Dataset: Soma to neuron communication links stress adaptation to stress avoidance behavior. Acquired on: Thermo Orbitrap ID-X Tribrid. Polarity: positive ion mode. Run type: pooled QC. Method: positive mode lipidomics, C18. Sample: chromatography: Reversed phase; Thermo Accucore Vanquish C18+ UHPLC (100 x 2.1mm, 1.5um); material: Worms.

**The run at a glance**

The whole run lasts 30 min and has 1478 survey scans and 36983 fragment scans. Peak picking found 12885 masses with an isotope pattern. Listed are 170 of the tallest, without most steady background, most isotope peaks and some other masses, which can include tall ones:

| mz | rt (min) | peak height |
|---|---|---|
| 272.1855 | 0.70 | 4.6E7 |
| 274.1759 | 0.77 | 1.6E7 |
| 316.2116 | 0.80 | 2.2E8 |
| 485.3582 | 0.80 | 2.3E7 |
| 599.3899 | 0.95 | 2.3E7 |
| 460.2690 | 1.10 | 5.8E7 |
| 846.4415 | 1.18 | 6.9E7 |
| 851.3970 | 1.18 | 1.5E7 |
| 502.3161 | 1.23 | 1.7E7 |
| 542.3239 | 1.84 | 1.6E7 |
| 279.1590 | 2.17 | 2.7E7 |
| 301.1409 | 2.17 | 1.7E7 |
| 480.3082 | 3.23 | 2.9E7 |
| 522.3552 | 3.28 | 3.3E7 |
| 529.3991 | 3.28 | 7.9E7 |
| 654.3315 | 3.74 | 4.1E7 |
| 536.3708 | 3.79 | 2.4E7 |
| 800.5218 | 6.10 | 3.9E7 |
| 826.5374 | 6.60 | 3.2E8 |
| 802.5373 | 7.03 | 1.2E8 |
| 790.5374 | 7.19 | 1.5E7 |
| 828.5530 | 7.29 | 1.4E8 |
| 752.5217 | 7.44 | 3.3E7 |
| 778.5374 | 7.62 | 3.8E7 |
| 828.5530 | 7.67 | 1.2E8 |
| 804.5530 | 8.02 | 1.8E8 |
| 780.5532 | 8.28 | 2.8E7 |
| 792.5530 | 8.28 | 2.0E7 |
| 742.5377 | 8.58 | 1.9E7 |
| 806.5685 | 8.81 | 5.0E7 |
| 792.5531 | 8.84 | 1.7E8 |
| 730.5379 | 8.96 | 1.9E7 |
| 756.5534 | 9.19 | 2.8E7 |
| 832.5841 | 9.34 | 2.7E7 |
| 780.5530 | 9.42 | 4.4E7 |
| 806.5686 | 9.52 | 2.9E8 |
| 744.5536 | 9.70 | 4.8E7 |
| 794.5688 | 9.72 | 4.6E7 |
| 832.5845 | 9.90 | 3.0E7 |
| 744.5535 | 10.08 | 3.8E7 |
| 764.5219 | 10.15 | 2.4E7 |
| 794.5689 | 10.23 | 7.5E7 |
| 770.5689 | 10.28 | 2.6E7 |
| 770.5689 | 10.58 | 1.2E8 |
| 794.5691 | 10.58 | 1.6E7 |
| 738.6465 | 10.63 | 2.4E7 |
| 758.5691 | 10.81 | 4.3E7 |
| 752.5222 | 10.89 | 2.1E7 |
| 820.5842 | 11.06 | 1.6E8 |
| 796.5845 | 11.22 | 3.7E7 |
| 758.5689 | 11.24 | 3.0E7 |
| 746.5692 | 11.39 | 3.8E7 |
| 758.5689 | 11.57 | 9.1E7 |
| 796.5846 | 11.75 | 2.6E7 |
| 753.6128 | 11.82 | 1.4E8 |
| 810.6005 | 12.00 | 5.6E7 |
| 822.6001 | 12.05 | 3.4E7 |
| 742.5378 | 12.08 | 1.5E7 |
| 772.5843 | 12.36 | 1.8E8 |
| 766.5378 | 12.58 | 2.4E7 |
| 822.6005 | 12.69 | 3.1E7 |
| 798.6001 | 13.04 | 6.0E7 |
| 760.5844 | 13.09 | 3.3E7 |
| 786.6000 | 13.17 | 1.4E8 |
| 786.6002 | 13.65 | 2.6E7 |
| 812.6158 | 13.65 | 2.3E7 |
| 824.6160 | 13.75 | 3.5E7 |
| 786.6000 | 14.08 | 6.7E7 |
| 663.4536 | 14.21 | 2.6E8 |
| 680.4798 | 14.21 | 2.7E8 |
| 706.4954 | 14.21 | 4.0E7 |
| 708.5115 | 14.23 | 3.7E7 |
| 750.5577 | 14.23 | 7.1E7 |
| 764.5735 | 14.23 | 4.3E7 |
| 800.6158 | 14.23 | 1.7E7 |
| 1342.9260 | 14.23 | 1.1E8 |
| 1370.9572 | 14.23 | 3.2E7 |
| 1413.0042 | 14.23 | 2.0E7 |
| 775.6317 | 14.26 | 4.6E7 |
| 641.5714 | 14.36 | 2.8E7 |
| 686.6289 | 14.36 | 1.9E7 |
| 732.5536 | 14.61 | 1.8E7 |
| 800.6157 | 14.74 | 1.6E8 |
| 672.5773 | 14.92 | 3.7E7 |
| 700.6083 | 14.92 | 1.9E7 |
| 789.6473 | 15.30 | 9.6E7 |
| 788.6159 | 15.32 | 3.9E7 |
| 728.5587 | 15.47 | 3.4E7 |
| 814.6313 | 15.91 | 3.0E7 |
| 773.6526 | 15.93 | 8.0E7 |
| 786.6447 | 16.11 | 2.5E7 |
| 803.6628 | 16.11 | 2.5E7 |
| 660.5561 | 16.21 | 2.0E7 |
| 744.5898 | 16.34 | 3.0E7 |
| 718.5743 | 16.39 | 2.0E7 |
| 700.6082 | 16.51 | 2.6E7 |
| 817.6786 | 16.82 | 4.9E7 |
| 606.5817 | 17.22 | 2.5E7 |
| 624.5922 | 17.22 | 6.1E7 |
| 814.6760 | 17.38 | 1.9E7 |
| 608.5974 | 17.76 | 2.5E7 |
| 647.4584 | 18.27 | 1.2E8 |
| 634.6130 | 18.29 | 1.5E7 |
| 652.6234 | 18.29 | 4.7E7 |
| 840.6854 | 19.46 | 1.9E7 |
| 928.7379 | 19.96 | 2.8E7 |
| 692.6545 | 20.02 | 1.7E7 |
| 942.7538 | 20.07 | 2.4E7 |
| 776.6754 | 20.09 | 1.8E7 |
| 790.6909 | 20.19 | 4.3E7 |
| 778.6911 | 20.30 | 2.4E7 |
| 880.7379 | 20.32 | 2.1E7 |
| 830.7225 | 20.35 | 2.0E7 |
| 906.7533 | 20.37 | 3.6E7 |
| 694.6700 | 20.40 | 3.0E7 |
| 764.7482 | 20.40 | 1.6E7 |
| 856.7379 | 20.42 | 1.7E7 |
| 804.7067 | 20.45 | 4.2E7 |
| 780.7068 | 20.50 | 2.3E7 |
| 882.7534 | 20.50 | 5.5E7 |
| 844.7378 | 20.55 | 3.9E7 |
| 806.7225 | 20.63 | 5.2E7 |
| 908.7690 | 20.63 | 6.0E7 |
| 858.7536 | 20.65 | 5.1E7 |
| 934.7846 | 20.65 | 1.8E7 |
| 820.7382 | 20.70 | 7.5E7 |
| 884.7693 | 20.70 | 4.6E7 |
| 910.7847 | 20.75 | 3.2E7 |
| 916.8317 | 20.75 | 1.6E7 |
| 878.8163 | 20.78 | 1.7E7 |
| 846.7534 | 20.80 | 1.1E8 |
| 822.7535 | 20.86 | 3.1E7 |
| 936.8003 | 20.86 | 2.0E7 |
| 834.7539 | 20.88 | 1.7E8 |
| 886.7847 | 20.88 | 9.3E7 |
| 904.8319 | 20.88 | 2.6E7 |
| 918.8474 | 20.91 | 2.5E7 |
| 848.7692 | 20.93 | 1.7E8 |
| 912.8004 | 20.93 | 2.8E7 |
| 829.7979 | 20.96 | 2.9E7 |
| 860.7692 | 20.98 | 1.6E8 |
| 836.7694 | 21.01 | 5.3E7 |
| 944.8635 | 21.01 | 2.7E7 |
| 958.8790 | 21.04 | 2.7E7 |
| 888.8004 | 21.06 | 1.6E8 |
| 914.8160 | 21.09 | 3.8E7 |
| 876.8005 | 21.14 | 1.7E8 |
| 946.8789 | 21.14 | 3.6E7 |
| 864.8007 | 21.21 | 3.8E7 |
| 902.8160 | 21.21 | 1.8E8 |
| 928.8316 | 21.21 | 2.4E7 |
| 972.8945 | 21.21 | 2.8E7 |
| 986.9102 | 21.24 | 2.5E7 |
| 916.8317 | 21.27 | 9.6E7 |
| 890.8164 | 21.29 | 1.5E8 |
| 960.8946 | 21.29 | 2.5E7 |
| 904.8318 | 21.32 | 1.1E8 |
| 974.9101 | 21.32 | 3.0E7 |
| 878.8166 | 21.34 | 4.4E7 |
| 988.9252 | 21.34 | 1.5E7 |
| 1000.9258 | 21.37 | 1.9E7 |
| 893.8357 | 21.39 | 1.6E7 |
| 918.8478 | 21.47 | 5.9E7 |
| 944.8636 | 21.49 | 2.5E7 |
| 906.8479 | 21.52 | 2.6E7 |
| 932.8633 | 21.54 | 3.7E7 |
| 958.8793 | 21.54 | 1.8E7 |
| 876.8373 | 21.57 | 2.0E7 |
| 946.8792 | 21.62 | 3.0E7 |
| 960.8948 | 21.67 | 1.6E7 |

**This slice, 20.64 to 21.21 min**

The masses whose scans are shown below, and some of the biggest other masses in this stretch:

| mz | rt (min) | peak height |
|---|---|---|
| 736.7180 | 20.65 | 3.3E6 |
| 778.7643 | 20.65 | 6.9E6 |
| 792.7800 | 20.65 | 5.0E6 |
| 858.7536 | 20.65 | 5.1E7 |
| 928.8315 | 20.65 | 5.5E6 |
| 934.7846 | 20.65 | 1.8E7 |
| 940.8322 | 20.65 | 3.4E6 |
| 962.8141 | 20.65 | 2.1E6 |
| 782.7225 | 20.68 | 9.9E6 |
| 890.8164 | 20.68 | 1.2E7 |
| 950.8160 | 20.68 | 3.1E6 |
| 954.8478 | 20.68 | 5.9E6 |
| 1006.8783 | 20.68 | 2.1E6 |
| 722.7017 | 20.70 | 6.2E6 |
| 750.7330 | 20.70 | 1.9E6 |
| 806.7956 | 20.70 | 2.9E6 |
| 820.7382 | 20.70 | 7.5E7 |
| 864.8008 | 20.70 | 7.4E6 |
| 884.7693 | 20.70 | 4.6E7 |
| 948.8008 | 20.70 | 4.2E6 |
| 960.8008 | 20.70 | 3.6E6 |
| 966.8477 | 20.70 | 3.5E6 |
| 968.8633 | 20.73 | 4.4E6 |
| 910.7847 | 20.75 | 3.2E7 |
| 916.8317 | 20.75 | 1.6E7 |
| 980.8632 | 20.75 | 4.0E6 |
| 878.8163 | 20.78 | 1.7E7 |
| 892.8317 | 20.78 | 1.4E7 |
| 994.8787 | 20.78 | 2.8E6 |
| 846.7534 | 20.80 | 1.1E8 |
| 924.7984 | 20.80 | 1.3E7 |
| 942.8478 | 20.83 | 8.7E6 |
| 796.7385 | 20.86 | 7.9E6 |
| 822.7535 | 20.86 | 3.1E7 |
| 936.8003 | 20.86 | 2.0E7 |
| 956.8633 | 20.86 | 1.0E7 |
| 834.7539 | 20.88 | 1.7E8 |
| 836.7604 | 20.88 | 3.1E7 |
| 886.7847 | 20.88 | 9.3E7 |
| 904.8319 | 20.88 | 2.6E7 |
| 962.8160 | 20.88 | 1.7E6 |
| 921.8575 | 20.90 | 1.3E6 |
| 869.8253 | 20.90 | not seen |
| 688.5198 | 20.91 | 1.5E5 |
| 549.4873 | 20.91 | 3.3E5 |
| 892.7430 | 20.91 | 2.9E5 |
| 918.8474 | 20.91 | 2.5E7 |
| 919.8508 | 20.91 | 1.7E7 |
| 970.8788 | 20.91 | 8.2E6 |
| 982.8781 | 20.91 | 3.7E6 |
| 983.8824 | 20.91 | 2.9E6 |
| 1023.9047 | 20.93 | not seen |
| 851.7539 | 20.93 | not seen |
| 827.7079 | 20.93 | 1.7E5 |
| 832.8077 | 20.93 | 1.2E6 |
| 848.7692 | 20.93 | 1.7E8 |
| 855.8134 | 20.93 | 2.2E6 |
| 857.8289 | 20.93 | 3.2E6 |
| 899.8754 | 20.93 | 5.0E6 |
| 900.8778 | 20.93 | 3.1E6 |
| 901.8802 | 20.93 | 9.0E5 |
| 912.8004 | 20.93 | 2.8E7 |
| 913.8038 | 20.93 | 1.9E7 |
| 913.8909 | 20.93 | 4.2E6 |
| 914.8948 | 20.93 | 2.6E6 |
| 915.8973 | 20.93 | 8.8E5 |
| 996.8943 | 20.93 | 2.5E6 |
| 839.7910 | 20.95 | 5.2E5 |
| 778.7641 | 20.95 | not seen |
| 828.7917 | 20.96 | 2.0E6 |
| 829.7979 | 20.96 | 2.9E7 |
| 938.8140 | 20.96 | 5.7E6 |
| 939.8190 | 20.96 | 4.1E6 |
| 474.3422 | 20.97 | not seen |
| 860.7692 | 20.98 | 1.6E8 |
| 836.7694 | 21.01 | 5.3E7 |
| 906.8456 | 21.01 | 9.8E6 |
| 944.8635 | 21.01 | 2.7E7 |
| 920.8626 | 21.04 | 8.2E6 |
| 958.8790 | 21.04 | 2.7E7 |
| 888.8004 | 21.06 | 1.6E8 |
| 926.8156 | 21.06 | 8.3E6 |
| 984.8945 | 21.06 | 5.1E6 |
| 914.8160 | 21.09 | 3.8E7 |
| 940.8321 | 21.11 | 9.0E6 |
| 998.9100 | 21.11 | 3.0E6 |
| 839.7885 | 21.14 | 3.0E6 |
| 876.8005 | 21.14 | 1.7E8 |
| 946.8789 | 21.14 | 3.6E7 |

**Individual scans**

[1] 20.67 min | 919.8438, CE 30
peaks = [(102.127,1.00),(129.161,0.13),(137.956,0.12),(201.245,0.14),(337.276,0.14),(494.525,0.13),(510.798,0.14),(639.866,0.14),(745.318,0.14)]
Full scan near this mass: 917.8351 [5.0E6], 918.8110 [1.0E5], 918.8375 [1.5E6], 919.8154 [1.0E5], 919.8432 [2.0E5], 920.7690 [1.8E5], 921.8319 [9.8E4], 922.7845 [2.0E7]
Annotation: Ion formula C57H111N2O6+; adduct and structure open. This ion alone may not settle the call. (p = 0.93)

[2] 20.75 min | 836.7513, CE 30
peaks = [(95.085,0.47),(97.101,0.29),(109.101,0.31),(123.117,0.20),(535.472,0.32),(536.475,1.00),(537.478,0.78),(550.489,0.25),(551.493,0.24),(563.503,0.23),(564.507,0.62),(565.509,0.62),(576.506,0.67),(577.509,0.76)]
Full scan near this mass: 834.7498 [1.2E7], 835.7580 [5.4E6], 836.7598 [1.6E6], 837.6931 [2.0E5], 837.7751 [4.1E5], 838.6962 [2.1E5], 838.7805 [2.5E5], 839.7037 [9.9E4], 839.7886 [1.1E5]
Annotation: Low-mass fragments fit 123.117 C9H15+, 109.101 C8H13+, 97.101 C7H13+, 95.085 C7H11+.

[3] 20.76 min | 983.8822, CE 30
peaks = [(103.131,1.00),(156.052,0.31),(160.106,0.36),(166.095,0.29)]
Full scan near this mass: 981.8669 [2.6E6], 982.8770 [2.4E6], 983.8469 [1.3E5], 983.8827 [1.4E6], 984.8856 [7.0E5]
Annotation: Best ion formula, uncertain: C63H116NO6+. The selected precursor is its M+1 isotope peak.

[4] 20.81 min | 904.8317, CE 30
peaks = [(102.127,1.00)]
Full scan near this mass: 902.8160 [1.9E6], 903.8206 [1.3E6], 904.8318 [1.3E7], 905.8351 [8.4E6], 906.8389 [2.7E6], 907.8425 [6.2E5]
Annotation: Best ion formula, uncertain: C57H110NO6+. (p = 0.78)

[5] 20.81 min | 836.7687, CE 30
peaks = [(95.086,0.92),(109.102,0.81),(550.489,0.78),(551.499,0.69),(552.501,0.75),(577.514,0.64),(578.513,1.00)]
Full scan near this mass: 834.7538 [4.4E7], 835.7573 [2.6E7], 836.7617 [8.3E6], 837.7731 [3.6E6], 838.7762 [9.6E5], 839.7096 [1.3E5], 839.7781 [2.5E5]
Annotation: Fragment formulas: 578.513 C36H68NO4+, 109.102 C8H13+, 95.086 C7H11+. Ion formula C52H102NO6+; adduct and structure open.

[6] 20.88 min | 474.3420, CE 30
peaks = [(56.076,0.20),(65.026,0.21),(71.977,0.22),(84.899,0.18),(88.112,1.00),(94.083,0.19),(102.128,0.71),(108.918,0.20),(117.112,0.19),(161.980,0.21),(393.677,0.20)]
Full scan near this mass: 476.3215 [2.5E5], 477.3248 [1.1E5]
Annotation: Low-mass fragments fit 102.128 C6H16N+, 88.112 C5H14N+. Tentative formulas, best first: C25H48NO7+ 0.16.

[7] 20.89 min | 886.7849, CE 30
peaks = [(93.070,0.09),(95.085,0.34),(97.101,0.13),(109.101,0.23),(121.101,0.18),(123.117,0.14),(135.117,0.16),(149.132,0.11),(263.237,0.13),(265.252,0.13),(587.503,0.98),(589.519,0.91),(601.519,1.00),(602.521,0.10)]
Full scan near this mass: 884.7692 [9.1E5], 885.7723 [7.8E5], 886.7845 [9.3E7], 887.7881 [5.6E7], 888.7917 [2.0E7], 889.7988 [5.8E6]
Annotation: Peaks explained: 601.519 C39H69O4+, 589.519 C38H69O4+, 587.503 C38H67O4+. [M+NH4]+ of TG 53:4, C56H100O6 (rule-based lipid annotation). Sum composition; the individual chains are not resolved.

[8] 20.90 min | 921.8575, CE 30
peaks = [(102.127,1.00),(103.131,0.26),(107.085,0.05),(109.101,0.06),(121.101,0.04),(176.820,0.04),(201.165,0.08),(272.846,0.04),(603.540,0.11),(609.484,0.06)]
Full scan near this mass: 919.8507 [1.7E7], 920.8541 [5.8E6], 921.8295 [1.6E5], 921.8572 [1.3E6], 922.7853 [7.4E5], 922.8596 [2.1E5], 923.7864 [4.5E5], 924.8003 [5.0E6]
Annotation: Ion formula C57H113N2O6+; adduct and structure open. This ion alone may not settle the call. (p = 0.97)

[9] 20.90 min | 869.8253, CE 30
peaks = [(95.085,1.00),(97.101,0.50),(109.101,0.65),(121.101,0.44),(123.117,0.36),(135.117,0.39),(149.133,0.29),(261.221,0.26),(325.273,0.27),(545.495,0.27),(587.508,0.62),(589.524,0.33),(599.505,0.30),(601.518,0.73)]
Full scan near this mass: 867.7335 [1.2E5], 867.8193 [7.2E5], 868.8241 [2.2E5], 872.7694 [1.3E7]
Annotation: Low-mass fragments fit 135.117 C10H15+, 121.101 C9H13+, 109.101 C8H13+, 97.101 C7H13+, 95.085 C7H11+.

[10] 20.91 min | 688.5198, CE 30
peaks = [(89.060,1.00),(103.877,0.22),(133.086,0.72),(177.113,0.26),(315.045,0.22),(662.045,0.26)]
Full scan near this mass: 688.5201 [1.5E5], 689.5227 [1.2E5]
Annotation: [M+NH4]+ of C34H70O12; a weak lead is CCCCCCCCCCCCOCCOCCOCCOCCOCCOCCOCCOCCOCCOCCOCCO or something close to it. This scan alone may not settle the call. (p = 0.50).
Ranked candidates for C34H70O12 [M+NH4]+: CCCCCCCCCCCCOCCOCCOCCOCCOCCOCCOCCOCCOCCOCCOCCO (20%) | CCCCCCCOCCOCCOCCOCCOCCOCCOCCOCCOCCOCCOCCOCCCCC (3%) | other (77%)

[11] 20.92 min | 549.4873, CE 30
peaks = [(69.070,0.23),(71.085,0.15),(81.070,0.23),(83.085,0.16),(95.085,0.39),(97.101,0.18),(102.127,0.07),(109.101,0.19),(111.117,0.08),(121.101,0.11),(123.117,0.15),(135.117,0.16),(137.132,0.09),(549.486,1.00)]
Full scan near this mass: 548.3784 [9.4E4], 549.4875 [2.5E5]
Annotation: Ion formula C35H65O4+; adduct and structure open. (p = 1.00)

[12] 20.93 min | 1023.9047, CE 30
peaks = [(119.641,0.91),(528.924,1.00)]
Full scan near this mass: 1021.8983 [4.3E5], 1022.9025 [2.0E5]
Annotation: Best ion formula, uncertain: C65H119N2O6+. This ion alone may not settle the call. Some main peaks are unassigned, so the spectrum may be mixed.

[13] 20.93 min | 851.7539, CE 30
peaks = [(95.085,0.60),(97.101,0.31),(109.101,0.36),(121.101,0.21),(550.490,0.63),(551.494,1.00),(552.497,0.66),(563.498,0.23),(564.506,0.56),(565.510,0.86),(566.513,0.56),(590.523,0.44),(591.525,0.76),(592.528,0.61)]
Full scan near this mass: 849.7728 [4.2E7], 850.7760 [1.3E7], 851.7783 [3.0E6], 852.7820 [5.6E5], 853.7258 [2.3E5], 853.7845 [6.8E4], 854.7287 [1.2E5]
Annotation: Low-mass fragments fit 121.101 C9H13+, 109.101 C8H13+, 97.101 C7H13+, 95.085 C7H11+.

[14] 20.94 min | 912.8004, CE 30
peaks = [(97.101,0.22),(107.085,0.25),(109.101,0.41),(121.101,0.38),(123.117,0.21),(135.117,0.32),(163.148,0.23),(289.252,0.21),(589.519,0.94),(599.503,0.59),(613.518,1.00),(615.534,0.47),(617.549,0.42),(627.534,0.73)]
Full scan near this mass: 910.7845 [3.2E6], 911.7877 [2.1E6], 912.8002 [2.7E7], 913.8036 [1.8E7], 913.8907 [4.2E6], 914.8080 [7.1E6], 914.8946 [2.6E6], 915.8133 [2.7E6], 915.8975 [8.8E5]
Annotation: Assigned ions: 627.534 C41H71O4+, 613.518 C40H69O4+, 589.519 C38H69O4+. triacylglycerol; TG 55:5; C58H102O6; [M+NH4]+.

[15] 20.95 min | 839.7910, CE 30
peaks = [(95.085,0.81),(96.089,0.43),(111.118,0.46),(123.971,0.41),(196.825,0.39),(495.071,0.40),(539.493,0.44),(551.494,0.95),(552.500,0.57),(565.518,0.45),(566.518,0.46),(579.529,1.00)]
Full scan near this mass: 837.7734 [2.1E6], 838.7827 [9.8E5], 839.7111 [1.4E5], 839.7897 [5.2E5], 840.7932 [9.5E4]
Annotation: Ion formula C52H104NO6+; adduct and structure open. The selected precursor is its M+1 isotope peak.

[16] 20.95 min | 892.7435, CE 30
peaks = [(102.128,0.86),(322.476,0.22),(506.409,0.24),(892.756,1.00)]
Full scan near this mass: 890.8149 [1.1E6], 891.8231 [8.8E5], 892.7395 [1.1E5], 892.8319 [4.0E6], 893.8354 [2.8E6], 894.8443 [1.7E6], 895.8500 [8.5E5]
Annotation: Best ion formula, uncertain: C56H100NaO6+. The selected precursor is its M+1 isotope peak. The spectrum may be mixed.

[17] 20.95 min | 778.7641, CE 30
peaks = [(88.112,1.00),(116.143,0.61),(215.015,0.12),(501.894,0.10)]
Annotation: Best ion formula, uncertain: C50H100NO4+. (p = 0.72)

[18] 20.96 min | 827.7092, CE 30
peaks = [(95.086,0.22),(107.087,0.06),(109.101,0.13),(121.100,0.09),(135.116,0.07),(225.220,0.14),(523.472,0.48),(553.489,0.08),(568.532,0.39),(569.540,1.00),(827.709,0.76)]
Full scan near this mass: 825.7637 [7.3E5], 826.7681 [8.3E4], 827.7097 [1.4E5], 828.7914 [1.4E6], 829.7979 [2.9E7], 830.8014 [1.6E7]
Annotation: Ion formula C51H96NaO6+; adduct and structure open. This ion alone may not settle the call.

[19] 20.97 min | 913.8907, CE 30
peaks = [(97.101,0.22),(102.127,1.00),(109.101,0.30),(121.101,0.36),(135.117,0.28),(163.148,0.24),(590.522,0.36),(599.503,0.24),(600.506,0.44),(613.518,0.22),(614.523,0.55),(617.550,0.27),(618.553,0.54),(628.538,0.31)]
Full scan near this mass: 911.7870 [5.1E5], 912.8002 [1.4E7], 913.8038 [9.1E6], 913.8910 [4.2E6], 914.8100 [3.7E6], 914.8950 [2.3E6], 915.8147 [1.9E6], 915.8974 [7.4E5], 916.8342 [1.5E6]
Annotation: Low-mass fragments fit 163.148 C12H19+, 135.117 C10H15+, 121.101 C9H13+, 109.101 C8H13+, 102.127 C6H16N+. The spectrum may be mixed.

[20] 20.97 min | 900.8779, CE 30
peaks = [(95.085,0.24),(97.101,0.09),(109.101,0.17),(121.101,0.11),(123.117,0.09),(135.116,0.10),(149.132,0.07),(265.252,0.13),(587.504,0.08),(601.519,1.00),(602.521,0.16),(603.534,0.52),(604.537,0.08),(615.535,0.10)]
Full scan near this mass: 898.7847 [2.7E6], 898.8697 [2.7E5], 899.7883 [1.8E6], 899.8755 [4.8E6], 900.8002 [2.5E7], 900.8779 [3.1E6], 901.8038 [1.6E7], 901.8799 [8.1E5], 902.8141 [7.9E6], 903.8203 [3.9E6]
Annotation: Low-mass fragments fit 135.116 C10H15+, 121.101 C9H13+, 109.101 C8H13+, 97.101 C7H13+, 95.085 C7H11+. The spectrum may be mixed.

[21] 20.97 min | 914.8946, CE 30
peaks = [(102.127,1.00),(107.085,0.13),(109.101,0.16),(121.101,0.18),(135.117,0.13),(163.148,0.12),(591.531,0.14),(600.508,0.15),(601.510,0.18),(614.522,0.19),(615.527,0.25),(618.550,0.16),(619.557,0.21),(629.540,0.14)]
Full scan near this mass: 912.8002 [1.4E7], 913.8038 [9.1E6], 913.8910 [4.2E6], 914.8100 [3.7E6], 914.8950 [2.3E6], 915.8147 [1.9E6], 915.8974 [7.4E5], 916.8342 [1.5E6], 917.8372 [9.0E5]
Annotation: Low-mass fragments fit 135.117 C10H15+, 121.101 C9H13+, 109.101 C8H13+, 107.085 C8H11+, 102.127 C6H16N+. The spectrum may be mixed.

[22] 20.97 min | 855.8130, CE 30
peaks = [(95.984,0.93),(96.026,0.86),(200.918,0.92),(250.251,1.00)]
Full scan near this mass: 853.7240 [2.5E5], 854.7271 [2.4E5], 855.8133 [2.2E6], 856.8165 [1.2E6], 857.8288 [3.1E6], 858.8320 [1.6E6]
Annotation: Best ion formula, uncertain: C52H107N2O6+. This ion alone may not settle the call.

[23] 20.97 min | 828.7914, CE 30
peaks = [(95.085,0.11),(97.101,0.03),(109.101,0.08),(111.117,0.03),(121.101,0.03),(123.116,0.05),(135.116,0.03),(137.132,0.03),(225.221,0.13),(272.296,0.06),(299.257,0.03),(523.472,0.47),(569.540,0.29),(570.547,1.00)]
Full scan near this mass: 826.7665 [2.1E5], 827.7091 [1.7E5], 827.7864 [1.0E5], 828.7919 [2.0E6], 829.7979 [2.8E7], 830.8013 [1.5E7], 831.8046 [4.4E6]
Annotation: Low-mass fragments fit 109.101 C8H13+, 95.085 C7H11+.

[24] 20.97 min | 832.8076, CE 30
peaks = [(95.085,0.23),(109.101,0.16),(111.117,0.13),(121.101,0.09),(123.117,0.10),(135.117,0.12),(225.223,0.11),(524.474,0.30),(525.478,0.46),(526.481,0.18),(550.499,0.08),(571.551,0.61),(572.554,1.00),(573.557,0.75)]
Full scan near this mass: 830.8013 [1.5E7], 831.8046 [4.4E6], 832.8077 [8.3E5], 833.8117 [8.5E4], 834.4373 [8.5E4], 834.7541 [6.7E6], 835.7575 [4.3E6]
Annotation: Low-mass fragments fit 135.117 C10H15+, 123.117 C9H15+, 111.117 C8H15+, 109.101 C8H13+, 95.085 C7H11+.

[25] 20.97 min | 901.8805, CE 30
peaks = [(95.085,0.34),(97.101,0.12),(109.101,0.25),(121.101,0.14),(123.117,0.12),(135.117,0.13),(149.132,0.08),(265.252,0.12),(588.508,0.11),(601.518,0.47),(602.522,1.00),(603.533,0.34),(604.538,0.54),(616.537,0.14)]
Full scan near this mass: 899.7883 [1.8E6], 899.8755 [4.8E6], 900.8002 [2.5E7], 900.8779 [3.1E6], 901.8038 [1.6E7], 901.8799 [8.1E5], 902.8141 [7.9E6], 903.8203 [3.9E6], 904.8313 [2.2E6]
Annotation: Low-mass fragments fit 135.117 C10H15+, 121.101 C9H13+, 109.101 C8H13+, 97.101 C7H13+, 95.085 C7H11+. The spectrum may be mixed.

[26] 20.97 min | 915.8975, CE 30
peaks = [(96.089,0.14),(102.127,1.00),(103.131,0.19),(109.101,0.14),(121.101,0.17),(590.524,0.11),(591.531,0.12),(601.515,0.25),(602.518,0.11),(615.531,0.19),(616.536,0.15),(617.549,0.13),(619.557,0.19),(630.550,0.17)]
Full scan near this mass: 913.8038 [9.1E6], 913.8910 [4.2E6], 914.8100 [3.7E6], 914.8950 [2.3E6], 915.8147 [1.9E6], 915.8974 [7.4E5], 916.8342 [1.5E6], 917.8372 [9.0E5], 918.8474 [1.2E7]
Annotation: Low-mass fragments fit 121.101 C9H13+, 109.101 C8H13+, 102.127 C6H16N+. The spectrum may be mixed.

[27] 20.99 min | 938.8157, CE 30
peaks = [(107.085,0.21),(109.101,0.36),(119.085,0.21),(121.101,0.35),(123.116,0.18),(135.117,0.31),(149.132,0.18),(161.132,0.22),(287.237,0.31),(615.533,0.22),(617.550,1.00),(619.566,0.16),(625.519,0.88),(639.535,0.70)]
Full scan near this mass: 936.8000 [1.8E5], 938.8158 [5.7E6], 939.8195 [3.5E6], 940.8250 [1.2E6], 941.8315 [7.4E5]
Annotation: Level 3: TG 57:6 | C60H104O6 | [M+NH4]+.

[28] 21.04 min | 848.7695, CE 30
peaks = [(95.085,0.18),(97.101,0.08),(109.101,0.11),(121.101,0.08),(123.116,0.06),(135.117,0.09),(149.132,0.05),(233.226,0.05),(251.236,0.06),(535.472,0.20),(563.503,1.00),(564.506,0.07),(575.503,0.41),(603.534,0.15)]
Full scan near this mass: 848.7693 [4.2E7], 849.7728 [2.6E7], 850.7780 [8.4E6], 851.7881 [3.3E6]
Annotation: Assigned product ions: 603.534 C39H71O4+, 575.503 C37H67O4+, 563.503 C36H67O4+, 535.472 C34H63O4+, 109.101 C8H13+, 95.085 C7H11+. triacylglycerol; TG 50:2; C53H98O6; [M+NH4]+.

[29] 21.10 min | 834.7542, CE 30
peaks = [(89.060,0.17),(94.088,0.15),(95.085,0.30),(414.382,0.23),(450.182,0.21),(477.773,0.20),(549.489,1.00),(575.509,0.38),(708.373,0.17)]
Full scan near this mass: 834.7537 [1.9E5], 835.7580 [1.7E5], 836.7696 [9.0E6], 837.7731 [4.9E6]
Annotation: Ion formula C52H100NO6+; adduct and structure open.

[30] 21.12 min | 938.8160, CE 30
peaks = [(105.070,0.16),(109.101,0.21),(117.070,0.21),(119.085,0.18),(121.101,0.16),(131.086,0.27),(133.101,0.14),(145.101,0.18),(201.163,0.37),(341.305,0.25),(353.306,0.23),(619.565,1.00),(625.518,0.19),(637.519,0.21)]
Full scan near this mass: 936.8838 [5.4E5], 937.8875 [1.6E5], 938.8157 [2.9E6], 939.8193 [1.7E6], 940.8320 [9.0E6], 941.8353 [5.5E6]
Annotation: C60H108NO6+; most likely C60H104O6 as [M+NH4]+. No structure assigned. (p = 1.00)

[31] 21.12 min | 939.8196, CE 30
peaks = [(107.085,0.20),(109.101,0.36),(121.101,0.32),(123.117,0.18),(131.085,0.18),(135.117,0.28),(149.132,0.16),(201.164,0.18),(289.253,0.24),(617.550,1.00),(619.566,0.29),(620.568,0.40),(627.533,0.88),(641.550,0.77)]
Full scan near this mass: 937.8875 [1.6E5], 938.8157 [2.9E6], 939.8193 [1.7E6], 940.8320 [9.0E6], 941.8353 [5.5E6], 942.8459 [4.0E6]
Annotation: Best ion formula, uncertain: C60H108NO6+.

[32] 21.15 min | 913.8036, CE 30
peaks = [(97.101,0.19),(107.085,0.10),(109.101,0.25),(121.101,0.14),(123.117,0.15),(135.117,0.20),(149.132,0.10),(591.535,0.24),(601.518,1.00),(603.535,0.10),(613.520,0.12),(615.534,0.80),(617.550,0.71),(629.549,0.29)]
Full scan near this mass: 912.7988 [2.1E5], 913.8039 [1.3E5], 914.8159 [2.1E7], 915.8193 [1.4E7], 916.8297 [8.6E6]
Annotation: Ion formula C58H106NO6+; adduct and structure open. The selected precursor is its M+1 isotope peak. (p = 0.97)

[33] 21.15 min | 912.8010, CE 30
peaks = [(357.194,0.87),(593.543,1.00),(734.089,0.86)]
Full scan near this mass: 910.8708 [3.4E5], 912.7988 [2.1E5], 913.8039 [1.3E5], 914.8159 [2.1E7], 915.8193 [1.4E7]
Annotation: Ion formula C58H106NO6+; adduct and structure open. This scan alone may not settle the call.

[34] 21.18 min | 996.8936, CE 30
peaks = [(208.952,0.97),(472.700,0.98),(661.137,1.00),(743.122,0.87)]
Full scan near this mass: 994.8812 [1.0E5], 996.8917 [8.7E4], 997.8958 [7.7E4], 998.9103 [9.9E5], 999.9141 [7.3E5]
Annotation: Best ion formula, uncertain: C64H118NO6+. This scan alone may not settle the call. Some main peaks are unassigned, so the spectrum may be mixed.

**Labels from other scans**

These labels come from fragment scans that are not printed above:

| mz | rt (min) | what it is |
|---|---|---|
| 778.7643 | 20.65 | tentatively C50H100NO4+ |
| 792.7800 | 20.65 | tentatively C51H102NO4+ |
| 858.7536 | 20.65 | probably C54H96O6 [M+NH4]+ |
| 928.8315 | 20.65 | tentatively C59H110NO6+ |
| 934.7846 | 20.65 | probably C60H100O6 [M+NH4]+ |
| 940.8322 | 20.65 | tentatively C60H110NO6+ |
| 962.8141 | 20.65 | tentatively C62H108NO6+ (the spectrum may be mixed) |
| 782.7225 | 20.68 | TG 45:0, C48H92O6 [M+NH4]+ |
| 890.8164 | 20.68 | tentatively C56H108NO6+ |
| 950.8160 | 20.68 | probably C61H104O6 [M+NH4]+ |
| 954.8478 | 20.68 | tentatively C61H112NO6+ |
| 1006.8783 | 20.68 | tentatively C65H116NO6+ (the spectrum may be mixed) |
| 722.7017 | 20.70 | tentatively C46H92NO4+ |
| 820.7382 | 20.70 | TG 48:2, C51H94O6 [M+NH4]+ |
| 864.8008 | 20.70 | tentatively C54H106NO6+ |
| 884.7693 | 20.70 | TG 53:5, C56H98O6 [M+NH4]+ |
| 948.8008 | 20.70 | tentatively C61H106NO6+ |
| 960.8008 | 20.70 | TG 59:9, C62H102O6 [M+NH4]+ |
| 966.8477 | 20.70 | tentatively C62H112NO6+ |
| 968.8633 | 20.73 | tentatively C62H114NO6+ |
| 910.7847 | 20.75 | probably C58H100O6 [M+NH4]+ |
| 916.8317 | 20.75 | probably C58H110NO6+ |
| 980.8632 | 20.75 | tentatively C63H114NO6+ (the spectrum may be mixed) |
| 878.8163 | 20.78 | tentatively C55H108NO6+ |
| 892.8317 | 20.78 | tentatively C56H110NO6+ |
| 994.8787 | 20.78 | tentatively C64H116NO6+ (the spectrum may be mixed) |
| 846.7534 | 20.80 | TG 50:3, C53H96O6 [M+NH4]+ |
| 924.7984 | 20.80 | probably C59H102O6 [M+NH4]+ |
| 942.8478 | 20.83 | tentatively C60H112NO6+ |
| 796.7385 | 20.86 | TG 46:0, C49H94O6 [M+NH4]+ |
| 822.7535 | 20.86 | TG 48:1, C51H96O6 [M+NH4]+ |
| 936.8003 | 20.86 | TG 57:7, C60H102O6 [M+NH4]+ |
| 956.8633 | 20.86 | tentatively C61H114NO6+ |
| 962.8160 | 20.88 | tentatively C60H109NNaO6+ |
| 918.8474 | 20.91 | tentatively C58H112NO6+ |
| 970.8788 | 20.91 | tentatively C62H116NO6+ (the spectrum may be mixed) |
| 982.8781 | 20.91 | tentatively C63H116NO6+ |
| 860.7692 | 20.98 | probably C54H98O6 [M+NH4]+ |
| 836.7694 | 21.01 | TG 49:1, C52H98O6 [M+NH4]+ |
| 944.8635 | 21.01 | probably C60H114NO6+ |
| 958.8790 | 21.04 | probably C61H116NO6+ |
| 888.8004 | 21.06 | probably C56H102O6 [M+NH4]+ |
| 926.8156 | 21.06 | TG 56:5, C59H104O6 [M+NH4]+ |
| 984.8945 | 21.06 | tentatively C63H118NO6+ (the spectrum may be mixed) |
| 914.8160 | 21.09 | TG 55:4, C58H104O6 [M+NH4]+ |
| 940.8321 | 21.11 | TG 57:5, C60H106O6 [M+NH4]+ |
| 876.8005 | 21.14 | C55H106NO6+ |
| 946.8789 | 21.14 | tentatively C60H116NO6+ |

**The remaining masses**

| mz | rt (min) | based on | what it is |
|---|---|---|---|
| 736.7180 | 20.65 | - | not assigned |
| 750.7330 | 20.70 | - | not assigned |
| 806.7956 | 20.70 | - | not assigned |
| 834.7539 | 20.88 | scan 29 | probably C52H100NO6+ |
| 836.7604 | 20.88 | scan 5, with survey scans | probably an isotope peak of 834.7539, and not the ion that its scan alone suggests |
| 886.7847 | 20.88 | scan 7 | TG 53:4, C56H100O6 [M+NH4]+ |
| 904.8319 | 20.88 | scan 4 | tentatively C57H110NO6+ |
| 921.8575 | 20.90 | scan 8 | probably C57H113N2O6+ |
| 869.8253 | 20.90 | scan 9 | not assigned |
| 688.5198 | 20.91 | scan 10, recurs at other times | tentatively CCCCCCCCCCCCOCCOCCOCCOCCOCCOCCOCCOCCOCCOCCOCCO or an isomer, C34H70O12 [M+NH4]+, usually a lab contaminant (perhaps background, or a peak's tail) |
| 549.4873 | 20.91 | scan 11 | C35H65O4+ |
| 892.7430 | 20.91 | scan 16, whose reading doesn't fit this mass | not assigned |
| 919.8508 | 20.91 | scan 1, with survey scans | probably an isotope peak of 918.8474, and not the ion that its scan alone suggests |
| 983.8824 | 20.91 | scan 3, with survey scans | probably an isotope peak of 982.8781 |
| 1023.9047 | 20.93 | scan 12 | tentatively C65H119N2O6+ (the spectrum may be mixed) (not in the survey scan, so doubtful) |
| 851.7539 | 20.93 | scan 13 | not assigned |
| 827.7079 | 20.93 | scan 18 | probably C51H96NaO6+ |
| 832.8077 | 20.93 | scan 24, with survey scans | probably an isotope peak of 829.7979 |
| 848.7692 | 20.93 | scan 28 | TG 50:2, C53H98O6 [M+NH4]+ |
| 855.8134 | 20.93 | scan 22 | tentatively C52H107N2O6+ |
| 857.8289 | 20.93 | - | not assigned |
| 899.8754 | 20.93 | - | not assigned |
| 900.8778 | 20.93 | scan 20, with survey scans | probably an isotope peak of 899.8754 |
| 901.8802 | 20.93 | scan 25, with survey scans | probably an isotope peak of 899.8754 |
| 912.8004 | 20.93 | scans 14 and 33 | TG 55:5, C58H102O6 [M+NH4]+ |
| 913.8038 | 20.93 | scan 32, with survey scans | probably an isotope peak of 912.8004 |
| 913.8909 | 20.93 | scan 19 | not assigned |
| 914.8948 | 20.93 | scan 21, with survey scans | probably an isotope peak of 913.8909 |
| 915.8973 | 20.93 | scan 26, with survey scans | probably an isotope peak of 913.8909 |
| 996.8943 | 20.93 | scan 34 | tentatively C64H118NO6+ (the spectrum may be mixed) |
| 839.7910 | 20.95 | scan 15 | perhaps an isotope peak of C52H104NO6+ |
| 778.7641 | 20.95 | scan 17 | tentatively C50H100NO4+ (not in the survey scan, so doubtful) |
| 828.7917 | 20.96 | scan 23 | not assigned |
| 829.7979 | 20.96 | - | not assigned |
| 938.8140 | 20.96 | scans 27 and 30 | TG 57:6, C60H104O6 [M+NH4]+ |
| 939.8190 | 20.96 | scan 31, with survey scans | probably an isotope peak of 938.8140 |
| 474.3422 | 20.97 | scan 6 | not assigned |
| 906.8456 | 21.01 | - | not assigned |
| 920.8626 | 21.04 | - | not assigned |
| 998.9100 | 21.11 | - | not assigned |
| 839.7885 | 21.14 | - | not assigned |